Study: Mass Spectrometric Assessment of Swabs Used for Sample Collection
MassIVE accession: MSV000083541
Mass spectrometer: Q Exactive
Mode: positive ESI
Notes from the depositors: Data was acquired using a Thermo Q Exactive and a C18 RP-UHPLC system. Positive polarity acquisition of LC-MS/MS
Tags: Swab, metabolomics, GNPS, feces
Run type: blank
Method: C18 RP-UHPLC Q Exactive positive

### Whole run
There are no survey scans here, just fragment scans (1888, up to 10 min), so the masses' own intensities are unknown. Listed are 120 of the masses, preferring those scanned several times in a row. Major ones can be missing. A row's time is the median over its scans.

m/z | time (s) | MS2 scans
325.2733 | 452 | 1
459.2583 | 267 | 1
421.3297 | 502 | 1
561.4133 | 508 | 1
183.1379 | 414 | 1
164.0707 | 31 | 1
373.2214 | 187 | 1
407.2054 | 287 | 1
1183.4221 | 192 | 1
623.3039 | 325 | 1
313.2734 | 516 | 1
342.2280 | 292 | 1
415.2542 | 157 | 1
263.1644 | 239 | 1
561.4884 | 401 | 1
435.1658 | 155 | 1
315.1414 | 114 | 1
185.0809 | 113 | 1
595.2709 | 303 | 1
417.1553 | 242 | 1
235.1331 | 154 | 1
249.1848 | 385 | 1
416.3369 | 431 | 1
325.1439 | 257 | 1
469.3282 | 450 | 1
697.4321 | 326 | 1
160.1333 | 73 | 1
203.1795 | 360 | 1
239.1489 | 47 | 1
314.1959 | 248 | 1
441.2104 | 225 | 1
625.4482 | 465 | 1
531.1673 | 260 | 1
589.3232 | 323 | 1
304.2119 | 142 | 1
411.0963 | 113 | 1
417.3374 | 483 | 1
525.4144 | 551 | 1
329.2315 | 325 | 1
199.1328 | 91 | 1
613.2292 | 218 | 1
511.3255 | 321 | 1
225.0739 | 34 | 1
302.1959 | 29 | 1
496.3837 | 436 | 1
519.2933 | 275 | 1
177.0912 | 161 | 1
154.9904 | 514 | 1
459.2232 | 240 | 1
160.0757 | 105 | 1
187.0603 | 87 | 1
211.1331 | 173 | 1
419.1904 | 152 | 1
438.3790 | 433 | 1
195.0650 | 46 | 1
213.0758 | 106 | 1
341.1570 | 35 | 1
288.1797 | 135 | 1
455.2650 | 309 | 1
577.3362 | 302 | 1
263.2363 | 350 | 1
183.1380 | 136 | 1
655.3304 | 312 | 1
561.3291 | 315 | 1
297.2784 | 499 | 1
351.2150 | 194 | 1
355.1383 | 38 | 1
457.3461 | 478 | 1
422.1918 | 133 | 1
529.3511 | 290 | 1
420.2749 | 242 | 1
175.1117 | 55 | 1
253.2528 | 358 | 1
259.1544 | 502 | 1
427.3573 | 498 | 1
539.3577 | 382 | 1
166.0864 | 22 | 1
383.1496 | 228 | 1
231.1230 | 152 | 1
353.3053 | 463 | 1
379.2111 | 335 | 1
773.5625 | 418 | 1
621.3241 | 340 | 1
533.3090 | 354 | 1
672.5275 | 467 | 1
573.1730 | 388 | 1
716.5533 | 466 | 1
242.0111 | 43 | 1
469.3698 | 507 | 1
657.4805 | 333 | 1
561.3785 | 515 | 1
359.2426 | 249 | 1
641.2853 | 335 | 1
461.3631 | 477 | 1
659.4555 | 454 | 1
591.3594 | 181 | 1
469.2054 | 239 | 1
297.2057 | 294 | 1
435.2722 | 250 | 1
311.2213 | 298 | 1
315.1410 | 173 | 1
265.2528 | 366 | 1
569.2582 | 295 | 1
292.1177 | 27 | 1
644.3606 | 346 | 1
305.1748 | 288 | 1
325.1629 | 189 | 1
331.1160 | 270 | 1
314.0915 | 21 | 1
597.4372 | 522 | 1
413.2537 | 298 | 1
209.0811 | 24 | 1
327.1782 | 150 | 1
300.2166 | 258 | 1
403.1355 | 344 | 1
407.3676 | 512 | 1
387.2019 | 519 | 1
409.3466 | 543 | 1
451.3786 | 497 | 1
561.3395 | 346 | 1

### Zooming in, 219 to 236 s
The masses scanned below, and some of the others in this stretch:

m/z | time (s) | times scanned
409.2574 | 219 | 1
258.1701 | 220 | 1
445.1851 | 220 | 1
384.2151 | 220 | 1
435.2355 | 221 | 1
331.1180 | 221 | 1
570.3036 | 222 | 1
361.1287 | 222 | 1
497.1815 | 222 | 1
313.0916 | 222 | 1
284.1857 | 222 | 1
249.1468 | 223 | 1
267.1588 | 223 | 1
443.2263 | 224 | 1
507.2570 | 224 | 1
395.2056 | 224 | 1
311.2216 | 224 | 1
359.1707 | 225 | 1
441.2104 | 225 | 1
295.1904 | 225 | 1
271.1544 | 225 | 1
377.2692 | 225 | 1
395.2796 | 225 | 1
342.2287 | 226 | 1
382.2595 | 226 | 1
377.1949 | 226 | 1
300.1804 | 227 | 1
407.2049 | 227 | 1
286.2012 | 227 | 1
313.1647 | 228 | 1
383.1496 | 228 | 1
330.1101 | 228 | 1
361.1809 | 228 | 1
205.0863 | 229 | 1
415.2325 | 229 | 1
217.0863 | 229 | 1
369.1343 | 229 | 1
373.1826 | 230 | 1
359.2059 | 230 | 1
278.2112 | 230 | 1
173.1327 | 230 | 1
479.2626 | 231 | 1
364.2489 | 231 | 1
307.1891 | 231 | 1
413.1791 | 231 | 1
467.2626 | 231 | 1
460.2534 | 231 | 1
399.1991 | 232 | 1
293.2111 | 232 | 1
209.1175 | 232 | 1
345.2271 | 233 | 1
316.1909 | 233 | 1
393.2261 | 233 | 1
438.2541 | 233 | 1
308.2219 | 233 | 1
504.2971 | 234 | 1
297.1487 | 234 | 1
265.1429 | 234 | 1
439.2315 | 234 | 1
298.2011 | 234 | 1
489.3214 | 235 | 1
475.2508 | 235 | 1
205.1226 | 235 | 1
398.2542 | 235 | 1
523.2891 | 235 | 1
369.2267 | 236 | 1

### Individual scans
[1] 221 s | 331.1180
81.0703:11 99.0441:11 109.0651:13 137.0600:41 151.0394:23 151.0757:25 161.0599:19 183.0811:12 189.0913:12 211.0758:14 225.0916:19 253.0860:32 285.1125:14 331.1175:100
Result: Likely formula C18H18O6 ([M+H]+, ion C18H19O6+). Confidence 0.84.
Annotated peaks:
  331.1175 C18H19O6+ (precursor)
  285.1125 C17H17O4+ (loss of CH2O2)
  253.0860 C16H13O3+ (loss of C2H6O3)
  225.0916 C15H13O2+ (loss of C3H6O4)
  211.0758 C14H11O2+ (loss of C4H8O4)
  189.0913 C12H13O2+ (loss of C6H6O4)
  183.0811 C13H11O+ (loss of C5H8O5)
  161.0599 C10H9O2+ (loss of C8H10O4)
  151.0757 C9H11O2+ (loss of C9H8O4)
  151.0394 C8H7O3+ (loss of C10H12O3)
  137.0600 C8H9O2+ (loss of C10H10O4)
  109.0651 C7H9O+
  99.0441 C5H7O2+
  81.0703 C6H9+
Candidates for C18H18O6 [M+H]+, with the chance of each:
  Ficusal, COc1cc(C2Oc3c(OC)cc(C=O)cc3C2CO)ccc1O 15%
  3,4-bis(4-hydroxy-3-methoxyphenyl)oxolan-2-one, COc1cc(C2COC(=O)C2c2ccc(O)c(OC)c2)ccc1O 5%
  not listed 80%

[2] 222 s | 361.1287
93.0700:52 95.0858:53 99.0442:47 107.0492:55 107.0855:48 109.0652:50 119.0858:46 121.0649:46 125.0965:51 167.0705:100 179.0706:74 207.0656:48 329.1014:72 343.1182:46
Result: Composition C19H21O7+; not identified further. Confidence 1.00.
Annotated peaks:
  343.1182 C19H19O6+ (loss of H2O)
  329.1014 C18H17O6+ (loss of CH4O)
  207.0656 C11H11O4+ (loss of C8H10O3)
  179.0706 C10H11O3+ (loss of C9H10O4)
  167.0705 C9H11O3+ (loss of C10H10O4)
  121.0649 C8H9O+
  119.0858 C9H11+
  109.0652 C7H9O+
  107.0855 C8H11+
  107.0492 C7H7O+
  99.0442 C5H7O2+
  95.0858 C7H11+
  93.0700 C7H9+

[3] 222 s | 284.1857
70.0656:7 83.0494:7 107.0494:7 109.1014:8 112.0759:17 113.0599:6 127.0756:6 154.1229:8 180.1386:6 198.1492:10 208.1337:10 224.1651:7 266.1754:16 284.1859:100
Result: Composition C15H26NO4+; not identified further. Confidence 1.00.
Annotated peaks:
  284.1859 C15H26NO4+ (precursor)
  266.1754 C15H24NO3+ (loss of H2O)
  224.1651 C13H22NO2+ (loss of C2H4O2)
  208.1337 C12H18NO2+ (loss of C3H8O2)
  198.1492 C11H20NO2+ (loss of C4H6O2)
  180.1386 C11H18NO+ (loss of C4H8O3)
  154.1229 C9H16NO+ (loss of C6H10O3)
  127.0756 C7H11O2+ (loss of C8H15NO2)
  113.0599 C6H9O2+ (loss of C9H17NO2)
  112.0759 C6H10NO+ (loss of C9H16O3)
  109.1014 C8H13+ (loss of C7H13NO4)
  107.0494 C7H7O+ (loss of C8H19NO3)
  83.0494 C5H7O+
  70.0656 C4H8N+

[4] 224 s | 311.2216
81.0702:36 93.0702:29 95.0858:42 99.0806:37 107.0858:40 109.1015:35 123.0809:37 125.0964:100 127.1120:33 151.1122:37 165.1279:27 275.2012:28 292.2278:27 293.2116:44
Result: Composition C18H31O4+; not identified further. Confidence 1.00.
Annotated peaks:
  293.2116 C18H29O3+ (loss of H2O)
  275.2012 C18H27O2+ (loss of 2 H2O)
  165.1279 C11H17O+ (loss of C7H14O3)
  151.1122 C10H15O+ (loss of C8H16O3)
  127.1120 C8H15O+ (loss of C10H16O3)
  109.1015 C8H13+
  107.0858 C8H11+
  99.0806 C6H11O+
  95.0858 C7H11+
  93.0702 C7H9+
  81.0702 C6H9+

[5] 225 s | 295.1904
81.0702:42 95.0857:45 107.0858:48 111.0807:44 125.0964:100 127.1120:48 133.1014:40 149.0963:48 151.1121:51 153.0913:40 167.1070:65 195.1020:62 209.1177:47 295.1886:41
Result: Composition C17H27O4+; not identified further. Confidence 0.99.
Annotated peaks:
  295.1886 C17H27O4+ (precursor)
  209.1177 C12H17O3+ (loss of C5H10O)
  195.1020 C11H15O3+ (loss of C6H12O)
  167.1070 C10H15O2+ (loss of C7H12O2)
  153.0913 C9H13O2+ (loss of C8H14O2)
  151.1121 C10H15O+ (loss of C7H12O3)
  149.0963 C10H13O+ (loss of C7H14O3)
  127.1120 C8H15O+ (loss of C9H12O3)
  111.0807 C7H11O+ (loss of C10H16O3)
  107.0858 C8H11+ (loss of C9H16O4)
  95.0857 C7H11+
  81.0702 C6H9+

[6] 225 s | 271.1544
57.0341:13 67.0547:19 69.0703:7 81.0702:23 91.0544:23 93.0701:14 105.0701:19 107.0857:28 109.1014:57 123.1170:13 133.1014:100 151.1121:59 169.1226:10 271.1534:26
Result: Composition C14H23O5+; not identified further. Confidence 0.99.
Annotated peaks:
  271.1534 C14H23O5+ (precursor)
  169.1226 C10H17O2+ (loss of C4H6O3)
  151.1121 C10H15O+ (loss of C4H8O4)
  123.1170 C9H15+ (loss of C5H8O5)
  109.1014 C8H13+ (loss of C6H10O5)
  107.0857 C8H11+ (loss of C6H12O5)
  105.0701 C8H9+ (loss of C6H14O5)
  93.0701 C7H9+ (loss of C7H14O5)
  91.0544 C7H7+ (loss of C7H16O5)
  81.0702 C6H9+ (loss of C8H14O5)
  69.0703 C5H9+
  67.0547 C5H7+
  57.0341 C3H5O+

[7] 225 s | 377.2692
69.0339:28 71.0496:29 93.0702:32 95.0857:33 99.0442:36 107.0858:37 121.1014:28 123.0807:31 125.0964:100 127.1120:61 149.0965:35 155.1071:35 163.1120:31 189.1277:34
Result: Formula only (level 4): C23H36O4, [M+H]+.
Annotated peaks:
  189.1277 C13H17O+ (loss of C10H20O3)
  163.1120 C11H15O+
  155.1071 C9H15O2+
  149.0965 C10H13O+
  127.1120 C8H15O+
  107.0858 C8H11+
  99.0442 C5H7O2+
  95.0857 C7H11+
  93.0702 C7H9+
  71.0496 C4H7O+
  69.0339 C4H5O+

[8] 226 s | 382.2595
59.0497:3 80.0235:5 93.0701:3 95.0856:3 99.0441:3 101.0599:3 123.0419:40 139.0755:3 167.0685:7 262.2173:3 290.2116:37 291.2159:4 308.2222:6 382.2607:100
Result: Likely formula C21H35NO5 ([M+H]+, ion C21H36NO5+).

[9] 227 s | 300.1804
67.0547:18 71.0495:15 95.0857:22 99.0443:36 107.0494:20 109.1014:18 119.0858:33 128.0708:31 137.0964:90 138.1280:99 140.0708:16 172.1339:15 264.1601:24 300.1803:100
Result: Composition C15H26NO5+; not identified further. Confidence 0.99.
Annotated peaks:
  300.1803 C15H26NO5+ (precursor)
  264.1601 C15H22NO3+ (loss of 2 H2O)
  172.1339 C9H18NO2+ (loss of C6H8O3)
  140.0708 C7H10NO2+ (loss of C8H16O3)
  138.1280 C9H16N+ (loss of C6H10O5)
  137.0964 C9H13O+ (loss of C6H13NO4)
  128.0708 C6H10NO2+ (loss of C9H16O3)
  119.0858 C9H11+ (loss of C6H15NO5)
  109.1014 C8H13+ (loss of C7H13NO5)
  107.0494 C7H7O+ (loss of C8H19NO4)
  99.0443 C5H7O2+
  95.0857 C7H11+
  71.0495 C4H7O+
  67.0547 C5H7+

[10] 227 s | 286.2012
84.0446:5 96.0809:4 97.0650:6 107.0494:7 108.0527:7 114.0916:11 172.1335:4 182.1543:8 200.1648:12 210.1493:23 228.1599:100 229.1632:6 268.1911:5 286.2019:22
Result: Composition C15H28NO4+; not identified further. Confidence 0.99.
Annotated peaks:
  286.2019 C15H28NO4+ (precursor)
  268.1911 C15H26NO3+ (loss of H2O)
  228.1599 C12H22NO3+ (loss of C3H6O)
  210.1493 C12H20NO2+ (loss of C3H8O2)
  200.1648 C11H22NO2+ (loss of C4H6O2)
  182.1543 C11H20NO+ (loss of C4H8O3)
  172.1335 C9H18NO2+ (loss of C6H10O2)
  114.0916 C6H12NO+ (loss of C9H16O3)
  107.0494 C7H7O+
  97.0650 C6H9O+ (loss of C9H19NO3)
  84.0446 C4H6NO+

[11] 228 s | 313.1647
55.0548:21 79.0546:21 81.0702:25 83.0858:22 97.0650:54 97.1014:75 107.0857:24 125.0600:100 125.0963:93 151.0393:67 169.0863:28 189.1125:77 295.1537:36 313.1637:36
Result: Composition C16H25O6+; not identified further. Confidence 0.98.
Annotated peaks:
  313.1637 C16H25O6+ (precursor)
  295.1537 C16H23O5+ (loss of H2O)
  189.1125 C9H17O4+ (loss of C7H8O2)
  169.0863 C9H13O3+ (loss of C7H12O3)
  151.0393 C8H7O3+ (loss of C8H18O3)
  125.0600 C7H9O2+ (loss of C9H16O4)
  107.0857 C8H11+
  97.1014 C7H13+
  97.0650 C6H9O+
  83.0858 C6H11+
  81.0702 C6H9+
  79.0546 C6H7+
  55.0548 C4H7+

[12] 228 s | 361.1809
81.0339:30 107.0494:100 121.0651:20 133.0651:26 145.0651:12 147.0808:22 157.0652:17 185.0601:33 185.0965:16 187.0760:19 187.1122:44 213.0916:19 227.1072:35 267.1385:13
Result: Ranked ion formulas (unconfirmed): C24H25O3+, score 0.51. Assuming C24H25O3+: peaks explained: 267.1385 C18H19O2+, 227.1072 C15H15O2+, 213.0916 C14H13O2+, 187.1122 C13H15O+, 187.0760 C12H11O2+, 185.0965 C13H13O+, 185.0601 C12H9O2+, 157.0652 C11H9O+, 147.0808 C10H11O+, 145.0651 C10H9O+, 133.0651 C9H9O+, 121.0651 C8H9O+, 107.0494 C7H7O+, 81.0339 C5H5O+.

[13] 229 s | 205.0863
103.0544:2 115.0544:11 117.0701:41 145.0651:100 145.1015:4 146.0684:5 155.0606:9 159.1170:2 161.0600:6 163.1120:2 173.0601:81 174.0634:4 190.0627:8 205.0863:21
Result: Composition C12H13O3+; not identified further. Confidence 1.00.
Annotated peaks:
  205.0863 C12H13O3+ (precursor)
  173.0601 C11H9O2+ (loss of CH4O)
  161.0600 C10H9O2+ (loss of C2H4O)
  145.0651 C10H9O+ (loss of C2H4O2)
  117.0701 C9H9+ (loss of C3H4O3)
  115.0544 C9H7+ (loss of C3H6O3)

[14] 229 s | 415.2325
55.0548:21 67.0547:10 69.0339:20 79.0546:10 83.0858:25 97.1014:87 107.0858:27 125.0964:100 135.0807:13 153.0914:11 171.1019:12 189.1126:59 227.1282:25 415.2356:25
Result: Composition C21H35O8+; not identified further. Confidence 0.94.
Annotated peaks:
  415.2356 C21H35O8+ (precursor)
  227.1282 C12H19O4+ (loss of C9H16O4)
  189.1126 C9H17O4+
  171.1019 C9H15O3+
  153.0914 C9H13O2+
  107.0858 C8H11+
  97.1014 C7H13+
  83.0858 C6H11+
  79.0546 C6H7+
  69.0339 C4H5O+
  67.0547 C5H7+
  55.0548 C4H7+

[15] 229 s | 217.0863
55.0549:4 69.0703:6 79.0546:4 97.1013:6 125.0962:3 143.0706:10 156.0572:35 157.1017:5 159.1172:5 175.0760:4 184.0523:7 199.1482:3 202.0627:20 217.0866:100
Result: Composition C13H13O3+; not identified further. Confidence 0.96.
Annotated peaks:
  217.0866 C13H13O3+ (precursor)
  202.0627 C12H10O3+•
  184.0523 C12H8O2+•
  175.0760 C11H11O2+ (loss of C2H2O)
  156.0572 C11H8O+•
  79.0546 C6H7+ (loss of C7H6O3)
  69.0703 C5H9+ (loss of C8H4O3)
  55.0549 C4H7+ (loss of C9H6O3)

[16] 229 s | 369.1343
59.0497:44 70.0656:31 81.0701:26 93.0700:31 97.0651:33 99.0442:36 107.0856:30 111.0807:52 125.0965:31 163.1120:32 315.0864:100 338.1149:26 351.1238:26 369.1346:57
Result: Precursor loses H2O to 351.1238. By mass alone: 163.1120 C11H15O+, 111.0807 C7H11O+, 107.0856 C8H11+, 99.0442 C5H7O2+, 97.0651 C6H9O+, 93.0700 C7H9+, 81.0701 C6H9+, 70.0656 C4H8N+, 59.0497 C3H7O+. Possible markers: 70.0656 (proline immonium). Ranked ion formulas (unconfirmed): C13H25N2O8S+, score 0.10.

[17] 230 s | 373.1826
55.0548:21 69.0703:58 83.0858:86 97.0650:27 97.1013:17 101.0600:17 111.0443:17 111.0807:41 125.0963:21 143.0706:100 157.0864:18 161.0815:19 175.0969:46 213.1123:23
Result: By mass alone: 157.0864 C8H13O3+, 143.0706 C7H11O3+, 111.0807 C7H11O+, 111.0443 C6H7O2+, 101.0600 C5H9O2+, 97.1013 C7H13+, 97.0650 C6H9O+, 83.0858 C6H11+, 69.0703 C5H9+, 55.0548 C4H7+. Ranked ion formulas (unconfirmed): C13H29N2O10+, score 0.15.

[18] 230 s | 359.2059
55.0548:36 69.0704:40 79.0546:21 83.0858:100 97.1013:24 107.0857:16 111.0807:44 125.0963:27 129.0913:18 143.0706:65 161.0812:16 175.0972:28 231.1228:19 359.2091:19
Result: Best ion formula, uncertain: C18H31O7+. A better scan would help confirm this. Confidence 0.78.
Annotated peaks:
  359.2091 C18H31O7+ (precursor)
  231.1228 C11H19O5+ (loss of C7H12O2)
  175.0972 C8H15O4+ (loss of C10H16O3)
  161.0812 C7H13O4+ (loss of C11H18O3)
  143.0706 C7H11O3+
  129.0913 C7H13O2+
  111.0807 C7H11O+
  107.0857 C8H11+
  97.1013 C7H13+
  83.0858 C6H11+
  79.0546 C6H7+
  69.0704 C5H9+
  55.0548 C4H7+

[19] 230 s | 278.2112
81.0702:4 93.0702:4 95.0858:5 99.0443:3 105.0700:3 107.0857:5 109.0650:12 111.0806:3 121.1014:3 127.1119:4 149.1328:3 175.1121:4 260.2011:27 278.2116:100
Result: Composition C17H28NO2+; not identified further. Confidence 0.99.
Annotated peaks:
  278.2116 C17H28NO2+ (precursor)
  260.2011 C17H26NO+ (loss of H2O)
  175.1121 C12H15O+ (loss of C5H13NO)
  149.1328 C11H17+ (loss of C6H11NO2)
  127.1119 C8H15O+ (loss of C9H13NO)
  111.0806 C7H11O+ (loss of C10H17NO)
  109.0650 C7H9O+ (loss of C10H19NO)
  107.0857 C8H11+ (loss of C9H17NO2)
  105.0700 C8H9+ (loss of C9H19NO2)
  99.0443 C5H7O2+ (loss of C12H21N)
  95.0858 C7H11+ (loss of C10H17NO2)
  93.0702 C7H9+ (loss of C10H19NO2)
  81.0702 C6H9+ (loss of C11H19NO2)

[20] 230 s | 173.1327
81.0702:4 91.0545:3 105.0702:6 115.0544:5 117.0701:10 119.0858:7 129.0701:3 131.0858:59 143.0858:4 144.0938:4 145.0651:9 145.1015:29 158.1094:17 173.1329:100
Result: Composition C13H17+; not identified further. Confidence 1.00.
Annotated peaks:
  173.1329 C13H17+ (precursor)
  158.1094 C12H14+•
  145.1015 C11H13+ (loss of C2H4)
  143.0858 C11H11+ (loss of C2H6)
  131.0858 C10H11+ (loss of C3H6)
  129.0701 C10H9+ (loss of C3H8)
  119.0858 C9H11+ (loss of C4H6)
  117.0701 C9H9+ (loss of C4H8)
  115.0544 C9H7+ (loss of C4H10)
  105.0702 C8H9+ (loss of C5H8)
  91.0545 C7H7+ (loss of C6H10)
  81.0702 C6H9+ (loss of C7H8)

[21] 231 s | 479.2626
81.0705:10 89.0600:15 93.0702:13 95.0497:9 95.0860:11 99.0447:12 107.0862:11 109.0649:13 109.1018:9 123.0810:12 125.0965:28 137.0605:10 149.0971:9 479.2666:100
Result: Best ion formula, uncertain: C26H39O8+. Another ion of the same compound would help confirm this. Confidence 0.71.
Annotated peaks:
  479.2666 C26H39O8+ (precursor)
  149.0971 C10H13O+
  137.0605 C8H9O2+
  109.1018 C8H13+
  109.0649 C7H9O+
  107.0862 C8H11+
  99.0447 C5H7O2+
  95.0860 C7H11+
  95.0497 C6H7O+
  93.0702 C7H9+
  89.0600 C4H9O2+
  81.0705 C6H9+

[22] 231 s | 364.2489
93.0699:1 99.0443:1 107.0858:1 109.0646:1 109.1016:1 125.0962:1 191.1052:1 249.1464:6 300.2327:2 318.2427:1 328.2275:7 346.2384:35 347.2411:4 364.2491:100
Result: Composition C21H34NO4+; not identified further. Confidence 1.00.
Annotated peaks:
  364.2491 C21H34NO4+ (precursor)
  346.2384 C21H32NO3+ (loss of H2O)
  328.2275 C21H30NO2+ (loss of 2 H2O)
  318.2427 C20H32NO2+ (loss of CH2O2)
  300.2327 C20H30NO+ (loss of CH2O2 + H2O)

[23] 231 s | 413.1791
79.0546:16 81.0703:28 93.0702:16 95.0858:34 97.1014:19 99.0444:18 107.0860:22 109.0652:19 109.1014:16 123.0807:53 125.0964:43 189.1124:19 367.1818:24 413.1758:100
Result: By mass alone: 109.1014 C8H13+, 109.0652 C7H9O+, 107.0860 C8H11+, 99.0444 C5H7O2+, 97.1014 C7H13+, 95.0858 C7H11+, 93.0702 C7H9+, 81.0703 C6H9+, 79.0546 C6H7+.

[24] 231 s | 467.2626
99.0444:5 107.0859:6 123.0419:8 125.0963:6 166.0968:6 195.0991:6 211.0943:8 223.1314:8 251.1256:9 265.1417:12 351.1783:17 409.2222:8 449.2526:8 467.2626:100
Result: Likely formula C23H40O8 ([M+Na]+, ion C23H40NaO8+). Confidence 0.95.
Annotated peaks:
  467.2626 C23H40NaO8+ (precursor)
  449.2526 C23H38NaO7+ (loss of H2O)
  351.1783 C17H28NaO6+ (loss of C6H12O2)
  265.1417 C13H22NaO4+
  251.1256 C12H20NaO4+
  223.1314 C11H20NaO3+
  211.0943 C9H16NaO4+
  195.0991 C9H16NaO3+
  123.0419 C5H8NaO2+
  107.0859 C8H11+
  99.0444 C5H7O2+

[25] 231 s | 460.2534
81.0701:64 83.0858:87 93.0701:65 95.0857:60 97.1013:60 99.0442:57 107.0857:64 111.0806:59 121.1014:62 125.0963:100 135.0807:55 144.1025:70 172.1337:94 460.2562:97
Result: Best ion formula, uncertain: C22H38NO9+. Confidence 0.79.
Annotated peaks:
  460.2562 C22H38NO9+ (precursor)
  172.1337 C9H18NO2+
  144.1025 C7H14NO2+
  111.0806 C7H11O+
  107.0857 C8H11+
  99.0442 C5H7O2+
  97.1013 C7H13+
  95.0857 C7H11+
  93.0701 C7H9+
  83.0858 C6H11+
  81.0701 C6H9+

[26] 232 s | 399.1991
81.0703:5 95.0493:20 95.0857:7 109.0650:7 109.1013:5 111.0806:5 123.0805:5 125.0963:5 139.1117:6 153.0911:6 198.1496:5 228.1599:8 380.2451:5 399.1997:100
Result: Best ion formula, uncertain: C20H31O8+. A better scan would help confirm this. Confidence 0.60.
Annotated peaks:
  399.1997 C20H31O8+ (precursor)
  153.0911 C9H13O2+
  139.1117 C9H15O+
  111.0806 C7H11O+
  109.1013 C8H13+
  109.0650 C7H9O+
  95.0857 C7H11+
  95.0493 C6H7O+
  81.0703 C6H9+

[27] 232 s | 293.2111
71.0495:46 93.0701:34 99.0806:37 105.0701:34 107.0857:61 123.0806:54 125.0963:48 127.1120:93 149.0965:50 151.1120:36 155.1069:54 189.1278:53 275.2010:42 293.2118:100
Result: Composition C18H29O3+; not identified further. May be an in-source fragment. Confidence 1.00.
Annotated peaks:
  293.2118 C18H29O3+ (precursor)
  275.2010 C18H27O2+ (loss of H2O)
  189.1278 C13H17O+ (loss of C5H12O2)
  155.1069 C9H15O2+ (loss of C9H14O)
  151.1120 C10H15O+ (loss of C8H14O2)
  149.0965 C10H13O+ (loss of C8H16O2)
  127.1120 C8H15O+ (loss of C10H14O2)
  107.0857 C8H11+ (loss of C10H18O3)
  105.0701 C8H9+ (loss of C10H20O3)
  99.0806 C6H11O+ (loss of C12H18O2)
  93.0701 C7H9+
  71.0495 C4H7O+

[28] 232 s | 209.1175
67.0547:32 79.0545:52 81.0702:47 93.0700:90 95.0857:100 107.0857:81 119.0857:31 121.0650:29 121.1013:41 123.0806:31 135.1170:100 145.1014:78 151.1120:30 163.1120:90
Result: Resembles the [M+H]+ spectrum of Dihydroactinidiolide (CC1(C)CCCC2(C)OC(=O)C=C12, m/z 181.1223); the precursor differs by +CO. That gives C12H16O3 ([M+H]+). The scaffold is a hypothesis.
Annotated peaks:
  163.1120 C11H15O+ (loss of CH2O2)
  145.1014 C11H13+ (loss of CH2O2 + H2O)
  135.1170 C10H15+ (loss of C2H2O3)
  121.0650 C8H9O+ (loss of C4H8O2)
  119.0857 C9H11+ (loss of C3H6O3)
  107.0857 C8H11+ (loss of C4H6O3)
  95.0857 C7H11+ (loss of C5H6O3)
  93.0700 C7H9+ (loss of C5H8O3)
  81.0702 C6H9+ (loss of C6H8O3)
  79.0545 C6H7+ (loss of C6H10O3)
  67.0547 C5H7+ (loss of C7H10O3)

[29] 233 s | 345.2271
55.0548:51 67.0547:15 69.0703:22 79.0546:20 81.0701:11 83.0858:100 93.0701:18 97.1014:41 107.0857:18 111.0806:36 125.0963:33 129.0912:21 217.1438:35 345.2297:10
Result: Best ion formula, uncertain: C18H33O6+.
Annotated peaks:
  345.2297 C18H33O6+ (precursor)
  217.1438 C11H21O4+ (loss of C7H12O2)
  129.0912 C7H13O2+
  111.0806 C7H11O+
  107.0857 C8H11+
  97.1014 C7H13+
  93.0701 C7H9+
  83.0858 C6H11+
  81.0701 C6H9+
  79.0546 C6H7+
  69.0703 C5H9+
  67.0547 C5H7+
  55.0548 C4H7+

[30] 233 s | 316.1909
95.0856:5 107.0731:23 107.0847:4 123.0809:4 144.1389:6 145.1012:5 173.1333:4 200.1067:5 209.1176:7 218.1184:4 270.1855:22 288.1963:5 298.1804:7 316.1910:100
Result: Likely formula C19H25NO3 ([M+H]+, ion C19H26NO3+). Confidence 0.79.
Annotated peaks:
  316.1910 C19H26NO3+ (precursor)
  298.1804 C19H24NO2+ (loss of H2O)
  288.1963 C18H26NO2+ (loss of CO)
  270.1855 C18H24NO+ (loss of CH2O2)
  218.1184 C13H16NO2+ (loss of C6H10O)
  209.1176 C12H17O3+ (loss of C7H9N)
  200.1067 C13H14NO+ (loss of C6H12O2)
  173.1333 C13H17+ (loss of C6H9NO3)
  145.1012 C11H13+ (loss of C8H13NO3)
  144.1389 C8H18NO+ (loss of C11H8O2)
  107.0847 C8H11+
  107.0731 C7H9N+•
  95.0856 C7H11+

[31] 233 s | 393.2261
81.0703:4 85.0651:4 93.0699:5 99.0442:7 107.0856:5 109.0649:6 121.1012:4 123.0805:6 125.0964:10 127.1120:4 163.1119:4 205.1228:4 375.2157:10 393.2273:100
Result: Best ion formula, uncertain: C20H34NaO6+. Confidence 0.78.
Annotated peaks:
  393.2273 C20H34NaO6+ (precursor)
  375.2157 C20H32NaO5+ (loss of H2O)
  205.1228 C13H17O2+
  163.1119 C11H15O+
  127.1120 C8H15O+
  109.0649 C7H9O+
  107.0856 C8H11+
  99.0442 C5H7O2+
  93.0699 C7H9+
  85.0651 C5H9O+
  81.0703 C6H9+

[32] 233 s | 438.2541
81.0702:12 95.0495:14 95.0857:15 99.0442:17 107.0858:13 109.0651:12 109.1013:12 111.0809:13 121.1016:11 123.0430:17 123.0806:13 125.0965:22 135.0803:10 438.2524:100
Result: By mass alone: 111.0809 C7H11O+, 109.1013 C8H13+, 109.0651 C7H9O+, 107.0858 C8H11+, 99.0442 C5H7O2+, 95.0857 C7H11+, 95.0495 C6H7O+, 81.0702 C6H9+.

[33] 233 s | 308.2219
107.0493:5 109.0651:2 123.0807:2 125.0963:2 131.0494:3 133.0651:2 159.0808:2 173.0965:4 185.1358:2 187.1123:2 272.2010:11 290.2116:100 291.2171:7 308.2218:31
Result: Likely formula C18H29NO3 ([M+H]+, ion C18H30NO3+). Confidence 0.95.
Annotated peaks:
  308.2218 C18H30NO3+ (precursor)
  290.2116 C18H28NO2+ (loss of H2O)
  272.2010 C18H26NO+ (loss of 2 H2O)
  107.0493 C7H7O+

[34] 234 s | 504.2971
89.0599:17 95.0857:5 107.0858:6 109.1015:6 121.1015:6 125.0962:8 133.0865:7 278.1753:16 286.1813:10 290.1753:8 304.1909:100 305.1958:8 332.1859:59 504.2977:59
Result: By mass alone: 109.1015 C8H13+, 107.0858 C8H11+, 89.0599 C4H9O2+. Possible markers: 89.0599 (polyethylene glycol unit). Ranked ion formulas (unconfirmed): C28H42NO7+, score 0.41.

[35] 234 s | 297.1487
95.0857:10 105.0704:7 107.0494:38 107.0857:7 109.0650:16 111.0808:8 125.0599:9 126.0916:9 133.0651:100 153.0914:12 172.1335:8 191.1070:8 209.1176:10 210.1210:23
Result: Likely formula C19H20O3 ([M+H]+, ion C19H21O3+). Confidence 0.89.
Annotated peaks:
  209.1176 C12H17O3+ (loss of C7H4)
  191.1070 C12H15O2+ (loss of C7H6O)
  153.0914 C9H13O2+ (loss of C10H8O)
  133.0651 C9H9O+ (loss of C10H12O2)
  125.0599 C7H9O2+ (loss of C12H12O)
  111.0808 C7H11O+ (loss of C12H10O2)
  109.0650 C7H9O+ (loss of C12H12O2)
  107.0857 C8H11+ (loss of C11H10O3)
  107.0494 C7H7O+ (loss of C12H14O2)
  105.0704 C8H9+ (loss of C11H12O3)
  95.0857 C7H11+

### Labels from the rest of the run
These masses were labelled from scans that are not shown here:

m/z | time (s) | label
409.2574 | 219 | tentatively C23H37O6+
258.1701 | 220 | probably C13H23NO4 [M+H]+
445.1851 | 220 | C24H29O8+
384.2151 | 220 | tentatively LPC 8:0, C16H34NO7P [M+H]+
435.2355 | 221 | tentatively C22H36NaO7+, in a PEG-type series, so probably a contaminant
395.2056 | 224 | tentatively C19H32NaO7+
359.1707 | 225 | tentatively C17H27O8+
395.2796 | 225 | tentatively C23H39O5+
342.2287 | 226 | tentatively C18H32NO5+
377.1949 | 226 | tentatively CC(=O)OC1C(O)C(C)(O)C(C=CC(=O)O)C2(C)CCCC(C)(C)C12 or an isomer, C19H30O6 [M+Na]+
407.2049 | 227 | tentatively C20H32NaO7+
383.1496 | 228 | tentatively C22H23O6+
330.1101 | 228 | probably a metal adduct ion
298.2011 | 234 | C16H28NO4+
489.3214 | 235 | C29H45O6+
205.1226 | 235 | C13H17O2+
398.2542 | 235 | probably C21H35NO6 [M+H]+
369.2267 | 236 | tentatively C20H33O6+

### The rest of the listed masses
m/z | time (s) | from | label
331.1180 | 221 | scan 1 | probably C18H18O6 [M+H]+
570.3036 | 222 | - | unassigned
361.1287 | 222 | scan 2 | C19H21O7+
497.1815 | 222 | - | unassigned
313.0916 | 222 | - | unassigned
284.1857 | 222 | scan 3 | C15H26NO4+
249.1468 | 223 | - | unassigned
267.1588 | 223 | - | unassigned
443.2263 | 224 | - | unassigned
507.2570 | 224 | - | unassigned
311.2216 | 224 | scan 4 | C18H31O4+
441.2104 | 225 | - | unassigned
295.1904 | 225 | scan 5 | C17H27O4+
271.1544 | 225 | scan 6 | C14H23O5+
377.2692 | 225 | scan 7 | probably C23H36O4 [M+H]+
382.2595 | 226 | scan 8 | probably C21H35NO5 [M+H]+
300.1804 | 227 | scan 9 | C15H26NO5+
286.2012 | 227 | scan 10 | C15H28NO4+
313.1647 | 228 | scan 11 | C16H25O6+
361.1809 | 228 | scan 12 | unassigned
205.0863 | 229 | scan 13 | C12H13O3+
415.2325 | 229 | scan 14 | C21H35O8+
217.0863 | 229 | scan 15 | C13H13O3+
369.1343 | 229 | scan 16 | unassigned
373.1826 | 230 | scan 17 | unassigned
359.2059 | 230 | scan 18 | tentatively C18H31O7+
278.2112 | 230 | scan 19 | C17H28NO2+
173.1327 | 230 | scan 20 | C13H17+
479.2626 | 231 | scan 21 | tentatively C26H39O8+, in a PEG-type series, so probably a contaminant
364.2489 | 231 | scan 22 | C21H34NO4+
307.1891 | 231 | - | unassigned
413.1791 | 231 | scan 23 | unassigned
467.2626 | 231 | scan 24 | probably C23H40O8 [M+Na]+
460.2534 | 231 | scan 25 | tentatively C22H38NO9+
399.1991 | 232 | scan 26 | tentatively C20H31O8+
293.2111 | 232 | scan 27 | C18H29O3+
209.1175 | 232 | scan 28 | probably C12H16O3 [M+H]+
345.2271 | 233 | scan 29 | tentatively C18H33O6+
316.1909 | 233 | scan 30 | probably C19H25NO3 [M+H]+
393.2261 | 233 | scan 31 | tentatively C20H34NaO6+
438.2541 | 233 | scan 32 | unassigned
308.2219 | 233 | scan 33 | probably C18H29NO3 [M+H]+
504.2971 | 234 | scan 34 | unassigned
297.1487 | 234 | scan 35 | probably C19H20O3 [M+H]+
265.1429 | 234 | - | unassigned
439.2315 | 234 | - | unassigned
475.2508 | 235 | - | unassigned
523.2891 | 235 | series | likely an ethoxylated polymer, in a series with steps of C2H4O